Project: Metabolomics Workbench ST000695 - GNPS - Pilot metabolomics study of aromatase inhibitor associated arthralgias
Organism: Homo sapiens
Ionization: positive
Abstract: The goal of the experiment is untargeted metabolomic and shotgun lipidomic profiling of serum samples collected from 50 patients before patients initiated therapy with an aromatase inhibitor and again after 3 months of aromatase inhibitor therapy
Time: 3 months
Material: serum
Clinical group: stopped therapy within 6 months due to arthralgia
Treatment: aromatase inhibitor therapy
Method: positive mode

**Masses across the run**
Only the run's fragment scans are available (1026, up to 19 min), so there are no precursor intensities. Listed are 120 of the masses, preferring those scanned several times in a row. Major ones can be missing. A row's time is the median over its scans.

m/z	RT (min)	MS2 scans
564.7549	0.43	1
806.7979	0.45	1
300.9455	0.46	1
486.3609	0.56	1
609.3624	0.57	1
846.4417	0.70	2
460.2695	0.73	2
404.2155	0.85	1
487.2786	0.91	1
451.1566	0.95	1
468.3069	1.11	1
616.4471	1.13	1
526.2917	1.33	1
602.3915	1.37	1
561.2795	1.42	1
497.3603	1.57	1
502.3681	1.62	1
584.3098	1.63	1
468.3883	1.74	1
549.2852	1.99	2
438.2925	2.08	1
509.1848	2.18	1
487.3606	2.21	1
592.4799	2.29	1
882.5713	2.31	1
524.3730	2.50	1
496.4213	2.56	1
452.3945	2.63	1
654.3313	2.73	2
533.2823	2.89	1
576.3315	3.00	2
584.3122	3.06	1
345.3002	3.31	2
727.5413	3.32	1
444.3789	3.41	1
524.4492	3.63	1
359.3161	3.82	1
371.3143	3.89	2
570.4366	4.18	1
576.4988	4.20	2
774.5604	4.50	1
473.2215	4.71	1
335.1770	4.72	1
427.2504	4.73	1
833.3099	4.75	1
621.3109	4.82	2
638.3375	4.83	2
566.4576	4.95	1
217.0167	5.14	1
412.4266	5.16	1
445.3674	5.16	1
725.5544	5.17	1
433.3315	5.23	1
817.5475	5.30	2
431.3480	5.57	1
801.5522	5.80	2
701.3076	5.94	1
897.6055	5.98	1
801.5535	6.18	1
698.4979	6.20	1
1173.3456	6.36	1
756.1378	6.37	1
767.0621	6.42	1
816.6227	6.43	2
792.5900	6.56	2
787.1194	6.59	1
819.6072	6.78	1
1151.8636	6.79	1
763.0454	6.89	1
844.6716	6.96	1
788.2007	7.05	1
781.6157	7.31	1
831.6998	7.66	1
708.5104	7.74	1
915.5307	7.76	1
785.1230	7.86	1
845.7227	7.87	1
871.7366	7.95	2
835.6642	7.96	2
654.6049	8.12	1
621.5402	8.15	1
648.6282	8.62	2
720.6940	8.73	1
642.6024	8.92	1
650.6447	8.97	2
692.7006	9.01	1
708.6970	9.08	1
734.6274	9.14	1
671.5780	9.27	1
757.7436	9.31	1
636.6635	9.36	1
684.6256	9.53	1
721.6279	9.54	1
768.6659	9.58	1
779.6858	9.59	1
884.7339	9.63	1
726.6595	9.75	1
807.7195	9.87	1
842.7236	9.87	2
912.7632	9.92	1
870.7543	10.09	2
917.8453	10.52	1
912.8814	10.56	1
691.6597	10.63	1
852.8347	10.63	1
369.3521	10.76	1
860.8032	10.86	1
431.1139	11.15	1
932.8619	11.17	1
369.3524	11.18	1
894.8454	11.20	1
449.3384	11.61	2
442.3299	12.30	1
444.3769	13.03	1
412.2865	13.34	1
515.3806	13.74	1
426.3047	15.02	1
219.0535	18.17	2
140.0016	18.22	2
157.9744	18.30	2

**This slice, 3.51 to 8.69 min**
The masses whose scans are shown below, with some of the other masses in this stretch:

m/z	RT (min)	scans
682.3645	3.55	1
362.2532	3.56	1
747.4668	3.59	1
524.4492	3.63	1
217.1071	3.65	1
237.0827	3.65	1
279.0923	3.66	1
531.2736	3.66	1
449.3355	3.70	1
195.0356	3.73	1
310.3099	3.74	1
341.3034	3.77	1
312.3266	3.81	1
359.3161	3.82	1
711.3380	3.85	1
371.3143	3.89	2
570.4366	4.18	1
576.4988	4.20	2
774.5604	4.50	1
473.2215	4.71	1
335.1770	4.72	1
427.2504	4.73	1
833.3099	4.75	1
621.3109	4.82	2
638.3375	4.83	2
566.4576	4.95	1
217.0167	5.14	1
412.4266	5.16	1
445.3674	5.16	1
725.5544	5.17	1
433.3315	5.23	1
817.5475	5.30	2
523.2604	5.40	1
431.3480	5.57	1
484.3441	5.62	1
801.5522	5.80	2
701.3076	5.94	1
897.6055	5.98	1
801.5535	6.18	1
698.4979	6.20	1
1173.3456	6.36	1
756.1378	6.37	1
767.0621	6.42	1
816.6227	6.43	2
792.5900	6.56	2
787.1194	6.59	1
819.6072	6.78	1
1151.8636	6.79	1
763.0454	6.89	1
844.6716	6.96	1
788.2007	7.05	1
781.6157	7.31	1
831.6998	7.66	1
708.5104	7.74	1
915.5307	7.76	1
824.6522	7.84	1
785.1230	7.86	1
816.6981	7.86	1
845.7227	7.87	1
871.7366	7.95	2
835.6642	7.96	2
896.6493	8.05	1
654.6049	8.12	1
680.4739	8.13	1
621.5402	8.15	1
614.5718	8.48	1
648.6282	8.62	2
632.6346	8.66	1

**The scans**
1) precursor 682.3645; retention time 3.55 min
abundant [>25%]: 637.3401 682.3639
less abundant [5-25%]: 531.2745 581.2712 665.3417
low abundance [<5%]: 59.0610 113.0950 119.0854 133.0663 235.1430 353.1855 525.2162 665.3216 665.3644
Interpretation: Mass differences fit NH3 to 665.3417. Formula candidates: C44H48N3O4+, score 0.18.

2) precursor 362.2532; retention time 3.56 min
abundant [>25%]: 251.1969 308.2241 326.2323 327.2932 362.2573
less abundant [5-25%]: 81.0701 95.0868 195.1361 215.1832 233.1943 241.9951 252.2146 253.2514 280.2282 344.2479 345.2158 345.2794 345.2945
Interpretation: The ion is C18H36NO6+. This scan alone may not settle the call.

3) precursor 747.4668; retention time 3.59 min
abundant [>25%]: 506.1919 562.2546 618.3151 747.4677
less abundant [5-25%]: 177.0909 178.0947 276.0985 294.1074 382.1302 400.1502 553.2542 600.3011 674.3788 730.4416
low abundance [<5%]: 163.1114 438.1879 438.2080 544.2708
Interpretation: Mass differences fit NH3 to 730.4416. Formula candidates: C43H63N4O7+, score 0.17.

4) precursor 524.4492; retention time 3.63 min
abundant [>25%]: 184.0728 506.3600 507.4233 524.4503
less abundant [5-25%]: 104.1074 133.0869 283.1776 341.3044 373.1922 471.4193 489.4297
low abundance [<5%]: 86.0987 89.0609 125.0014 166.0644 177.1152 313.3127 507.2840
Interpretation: Mass differences fit NH3 to 507.4233. By mass alone: 104.1074 C5H14NO+, 89.0609 C4H9O2+. Commonly read as 104.1074 (choline), though other structures fit.

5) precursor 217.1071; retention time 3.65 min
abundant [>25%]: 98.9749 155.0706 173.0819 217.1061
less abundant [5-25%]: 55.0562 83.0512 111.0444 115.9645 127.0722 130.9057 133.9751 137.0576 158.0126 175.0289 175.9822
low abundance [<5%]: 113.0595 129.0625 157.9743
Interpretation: [M+H]+ of C10H16O5; best candidate, uncertain: Lactone G (AA-DEG), O=C1CCCCC(=O)OCCOCCO1.

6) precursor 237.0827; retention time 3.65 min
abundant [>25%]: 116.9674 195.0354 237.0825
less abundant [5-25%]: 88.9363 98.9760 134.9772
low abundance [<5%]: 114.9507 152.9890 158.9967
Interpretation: Likely inorganic or metal-containing ion. Confidence 0.93.

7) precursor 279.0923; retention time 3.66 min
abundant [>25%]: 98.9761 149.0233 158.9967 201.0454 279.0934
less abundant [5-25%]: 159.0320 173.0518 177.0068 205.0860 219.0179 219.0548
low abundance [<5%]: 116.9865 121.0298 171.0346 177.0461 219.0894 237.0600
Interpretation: Likely metal adduct ion. Confidence 0.56.

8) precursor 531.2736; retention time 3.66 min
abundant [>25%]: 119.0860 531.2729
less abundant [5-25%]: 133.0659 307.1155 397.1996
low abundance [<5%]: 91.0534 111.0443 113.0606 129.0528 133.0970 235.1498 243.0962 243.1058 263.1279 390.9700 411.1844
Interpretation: Best ion formula, uncertain: C33H39O6+. This ion alone may not settle the call. Confidence 0.79.
Peak assignments: 91.0534 C7H7+ | 119.0860 C9H11+ | 133.0659 C9H9O+ | 235.1498 C18H19+ | 397.1996 C24H29O5+ | 531.2729 precursor

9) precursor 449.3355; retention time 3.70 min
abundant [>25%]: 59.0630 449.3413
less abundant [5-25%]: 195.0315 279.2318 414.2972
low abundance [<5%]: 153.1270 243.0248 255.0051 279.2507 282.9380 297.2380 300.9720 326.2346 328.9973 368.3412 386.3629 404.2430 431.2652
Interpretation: Best ion formula, uncertain: C26H45N2O4+. This scan alone may not settle the call.

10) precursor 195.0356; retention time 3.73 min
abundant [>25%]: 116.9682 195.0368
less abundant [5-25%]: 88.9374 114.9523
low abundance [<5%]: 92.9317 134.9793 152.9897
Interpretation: Likely inorganic or metal-containing ion. Confidence 0.80.

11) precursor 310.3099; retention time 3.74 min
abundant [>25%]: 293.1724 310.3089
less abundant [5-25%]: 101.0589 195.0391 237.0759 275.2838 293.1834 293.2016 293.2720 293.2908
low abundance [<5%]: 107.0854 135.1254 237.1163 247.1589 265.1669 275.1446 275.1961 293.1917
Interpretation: Best ion formula, uncertain: C20H40NO+. This scan alone may not settle the call.

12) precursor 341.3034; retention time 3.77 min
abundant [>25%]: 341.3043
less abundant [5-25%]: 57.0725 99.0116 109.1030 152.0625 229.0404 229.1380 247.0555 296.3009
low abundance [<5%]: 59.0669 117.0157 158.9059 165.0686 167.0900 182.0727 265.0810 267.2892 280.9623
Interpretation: Not annotated.

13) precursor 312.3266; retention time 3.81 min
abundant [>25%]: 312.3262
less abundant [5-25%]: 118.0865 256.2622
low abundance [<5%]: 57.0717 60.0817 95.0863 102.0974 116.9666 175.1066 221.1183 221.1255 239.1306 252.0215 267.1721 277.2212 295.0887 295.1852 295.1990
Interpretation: By mass alone: 60.0817 C3H10N+.

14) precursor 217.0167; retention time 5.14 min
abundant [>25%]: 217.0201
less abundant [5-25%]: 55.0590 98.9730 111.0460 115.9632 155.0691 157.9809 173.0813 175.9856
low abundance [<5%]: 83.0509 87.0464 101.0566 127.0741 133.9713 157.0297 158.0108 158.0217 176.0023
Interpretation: Likely inorganic or metal-containing ion. This scan alone may not settle the call. Confidence 0.76.

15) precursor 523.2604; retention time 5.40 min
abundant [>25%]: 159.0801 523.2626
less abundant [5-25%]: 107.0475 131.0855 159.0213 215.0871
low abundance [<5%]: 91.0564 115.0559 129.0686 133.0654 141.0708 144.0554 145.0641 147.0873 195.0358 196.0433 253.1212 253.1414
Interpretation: By mass alone: 141.0708 C11H9+, 115.0559 C9H7+.

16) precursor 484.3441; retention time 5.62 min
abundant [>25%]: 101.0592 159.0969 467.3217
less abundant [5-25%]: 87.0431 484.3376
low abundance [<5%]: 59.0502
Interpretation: By mass alone: 87.0431 C4H7O2+. Formula candidates: C27H50NO4S+, score 0.21.

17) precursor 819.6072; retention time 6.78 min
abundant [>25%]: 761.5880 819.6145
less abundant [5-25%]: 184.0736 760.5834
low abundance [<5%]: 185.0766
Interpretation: Likely the lipid PC O-40:7 (C48H84NO7P, [M+H]+). What was isolated is the M+1 isotope of that ion. Confidence 0.90.

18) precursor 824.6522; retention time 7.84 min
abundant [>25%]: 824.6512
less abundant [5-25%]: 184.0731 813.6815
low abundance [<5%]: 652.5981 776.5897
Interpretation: Likely formula C48H90NO7P ([M+H]+, ion C48H91NO7P+). Confidence 0.88.
Peak assignments: 184.0731 C5H15NO4P+ | 824.6512 precursor

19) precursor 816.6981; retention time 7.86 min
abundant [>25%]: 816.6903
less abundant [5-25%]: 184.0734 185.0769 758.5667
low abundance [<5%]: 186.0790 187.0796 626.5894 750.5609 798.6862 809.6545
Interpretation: Best ion formula, uncertain: C46H95N3O6P+. This ion alone may not settle the call.

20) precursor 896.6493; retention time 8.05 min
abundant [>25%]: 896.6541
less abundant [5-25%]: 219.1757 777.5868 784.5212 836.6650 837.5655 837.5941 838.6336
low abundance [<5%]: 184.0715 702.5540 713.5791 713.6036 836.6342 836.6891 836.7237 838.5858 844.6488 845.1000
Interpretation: Best ion formula, uncertain: C52H92NNaO7P+. This ion alone may not settle the call.

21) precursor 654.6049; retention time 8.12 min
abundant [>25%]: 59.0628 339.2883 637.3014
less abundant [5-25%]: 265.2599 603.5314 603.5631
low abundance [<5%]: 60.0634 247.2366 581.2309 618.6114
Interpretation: Likely formula C40H76O5 ([M+NH4]+, ion C40H80NO5+). Confidence 0.81. Class: Glycerolipids.
Peak assignments: 339.2883 C21H39O3+

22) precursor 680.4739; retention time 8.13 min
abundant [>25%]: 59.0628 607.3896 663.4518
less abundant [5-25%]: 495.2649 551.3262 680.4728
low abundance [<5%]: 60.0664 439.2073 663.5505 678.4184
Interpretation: Likely Tris(2,4-di-tert-butylphenyl)phosphate, CC(C)(C)c1ccc(OP(=O)(Oc2ccc(C(C)(C)C)cc2C(C)(C)C)Oc2ccc(C(C)(C)C)cc2C(C)(C)C)c(C(C)(C)C)c1 or a close isomer (C42H63O4P, [M+NH4]+). Confidence 0.76. Class: Organic phosphoric acids and derivatives.
Chance of each structure for C42H63O4P [M+NH4]+: 0.36 Tris(2,4-di-tert-butylphenyl)phosphate, CC(C)(C)c1ccc(OP(=O)(Oc2ccc(C(C)(C)C)cc2C(C)(C)C)Oc2ccc(C(C)(C)C)cc2C(C)(C)C)c(C(C)(C)C)c1 | 0.04 tris(3,5-ditert-butylphenyl) phosphate, CC(C)(C)c1cc(OP(=O)(Oc2cc(C(C)(C)C)cc(C(C)(C)C)c2)Oc2cc(C(C)(C)C)cc(C(C)(C)C)c2)cc(C(C)(C)C)c1 | 0.60 none of these
Peak assignments: 495.2649 C30H40O4P+ | 551.3262 C34H48O4P+ | 607.3896 C38H56O4P+ | 663.4518 C42H64O4P+

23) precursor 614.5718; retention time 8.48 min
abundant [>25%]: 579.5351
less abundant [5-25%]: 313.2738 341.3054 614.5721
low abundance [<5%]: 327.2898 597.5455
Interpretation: diacylglycerol; DG 16:0_18:0; C37H72O5; [M+NH4]+.
Peak assignments: 313.2738 C19H37O3+ | 341.3054 C21H41O3+ | 579.5351 C37H71O4+ | 614.5721 precursor

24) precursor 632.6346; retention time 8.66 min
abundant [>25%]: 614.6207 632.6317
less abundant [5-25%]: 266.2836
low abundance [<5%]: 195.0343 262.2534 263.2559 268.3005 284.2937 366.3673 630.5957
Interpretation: The ion is C42H82NO2+. Confidence 1.00.
Peak assignments: 262.2534 C18H32N+ | 266.2836 C18H36N+ | 268.3005 C18H38N+ | 284.2937 C18H38NO+ | 614.6207 C42H80NO+ | 632.6317 precursor

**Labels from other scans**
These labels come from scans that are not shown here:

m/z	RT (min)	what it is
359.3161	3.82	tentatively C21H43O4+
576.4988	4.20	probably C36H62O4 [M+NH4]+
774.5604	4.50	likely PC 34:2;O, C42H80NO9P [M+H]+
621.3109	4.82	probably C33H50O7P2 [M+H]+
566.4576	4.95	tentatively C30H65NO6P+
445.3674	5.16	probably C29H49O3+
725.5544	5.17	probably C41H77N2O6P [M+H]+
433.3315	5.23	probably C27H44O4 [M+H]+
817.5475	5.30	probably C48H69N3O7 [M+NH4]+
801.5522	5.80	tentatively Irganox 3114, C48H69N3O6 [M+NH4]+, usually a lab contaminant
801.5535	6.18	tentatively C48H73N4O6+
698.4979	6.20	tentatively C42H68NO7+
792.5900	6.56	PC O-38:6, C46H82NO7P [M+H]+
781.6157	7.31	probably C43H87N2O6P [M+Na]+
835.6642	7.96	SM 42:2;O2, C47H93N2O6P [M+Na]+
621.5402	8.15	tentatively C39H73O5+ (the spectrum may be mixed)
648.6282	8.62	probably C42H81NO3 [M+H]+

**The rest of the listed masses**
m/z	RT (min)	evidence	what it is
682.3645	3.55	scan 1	not assigned
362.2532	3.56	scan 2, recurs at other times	probably C18H36NO6+ (perhaps background, or a peak's tail)
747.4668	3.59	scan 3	not assigned
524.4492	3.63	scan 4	not assigned
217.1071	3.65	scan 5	tentatively Lactone G (AA-DEG), C10H16O5 [M+H]+, usually a lab contaminant
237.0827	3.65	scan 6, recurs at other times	probably an inorganic or metal-containing ion (perhaps background, or a peak's tail)
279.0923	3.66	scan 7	probably a metal adduct ion
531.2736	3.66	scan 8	tentatively C33H39O6+
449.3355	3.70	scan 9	tentatively C26H45N2O4+
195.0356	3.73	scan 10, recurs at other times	probably an inorganic or metal-containing ion (perhaps background, or a peak's tail)
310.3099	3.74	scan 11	tentatively C20H40NO+
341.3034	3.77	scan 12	not assigned
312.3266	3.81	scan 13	not assigned
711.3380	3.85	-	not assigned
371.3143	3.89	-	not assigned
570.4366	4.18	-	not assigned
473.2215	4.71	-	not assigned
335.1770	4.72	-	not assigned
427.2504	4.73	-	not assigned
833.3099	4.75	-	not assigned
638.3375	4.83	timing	probably [M+NH4]+ of the molecule that gives 621.3109 (C33H50O7P2)
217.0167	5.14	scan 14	probably an inorganic or metal-containing ion
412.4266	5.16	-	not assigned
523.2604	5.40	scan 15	not assigned
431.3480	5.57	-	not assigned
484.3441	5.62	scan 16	not assigned
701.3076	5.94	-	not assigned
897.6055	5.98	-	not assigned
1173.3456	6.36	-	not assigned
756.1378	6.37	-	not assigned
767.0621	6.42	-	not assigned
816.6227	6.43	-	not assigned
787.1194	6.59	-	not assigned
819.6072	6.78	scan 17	perhaps an isotope peak of C48H85NO7P+
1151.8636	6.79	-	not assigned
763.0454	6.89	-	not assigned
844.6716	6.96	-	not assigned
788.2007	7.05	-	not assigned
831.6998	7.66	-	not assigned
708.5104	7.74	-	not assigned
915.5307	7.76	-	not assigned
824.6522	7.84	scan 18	probably C48H90NO7P [M+H]+
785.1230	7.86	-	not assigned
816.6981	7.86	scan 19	tentatively C46H95N3O6P+
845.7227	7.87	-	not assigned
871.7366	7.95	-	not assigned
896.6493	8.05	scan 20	tentatively C52H92NNaO7P+
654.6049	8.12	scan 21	probably C40H76O5 [M+NH4]+
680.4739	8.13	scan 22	likely Tris(2,4-di-tert-butylphenyl)phosphate or an isomer, C42H63O4P [M+NH4]+, usually a lab contaminant
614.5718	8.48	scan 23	DG 16:0_18:0, C37H72O5 [M+NH4]+
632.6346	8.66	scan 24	C42H82NO2+

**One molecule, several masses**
- At 4.82 min, 2 masses probably come from one molecule, C33H50O7P2: 621.3109 [M+H]+ and 638.3375 [M+NH4]+.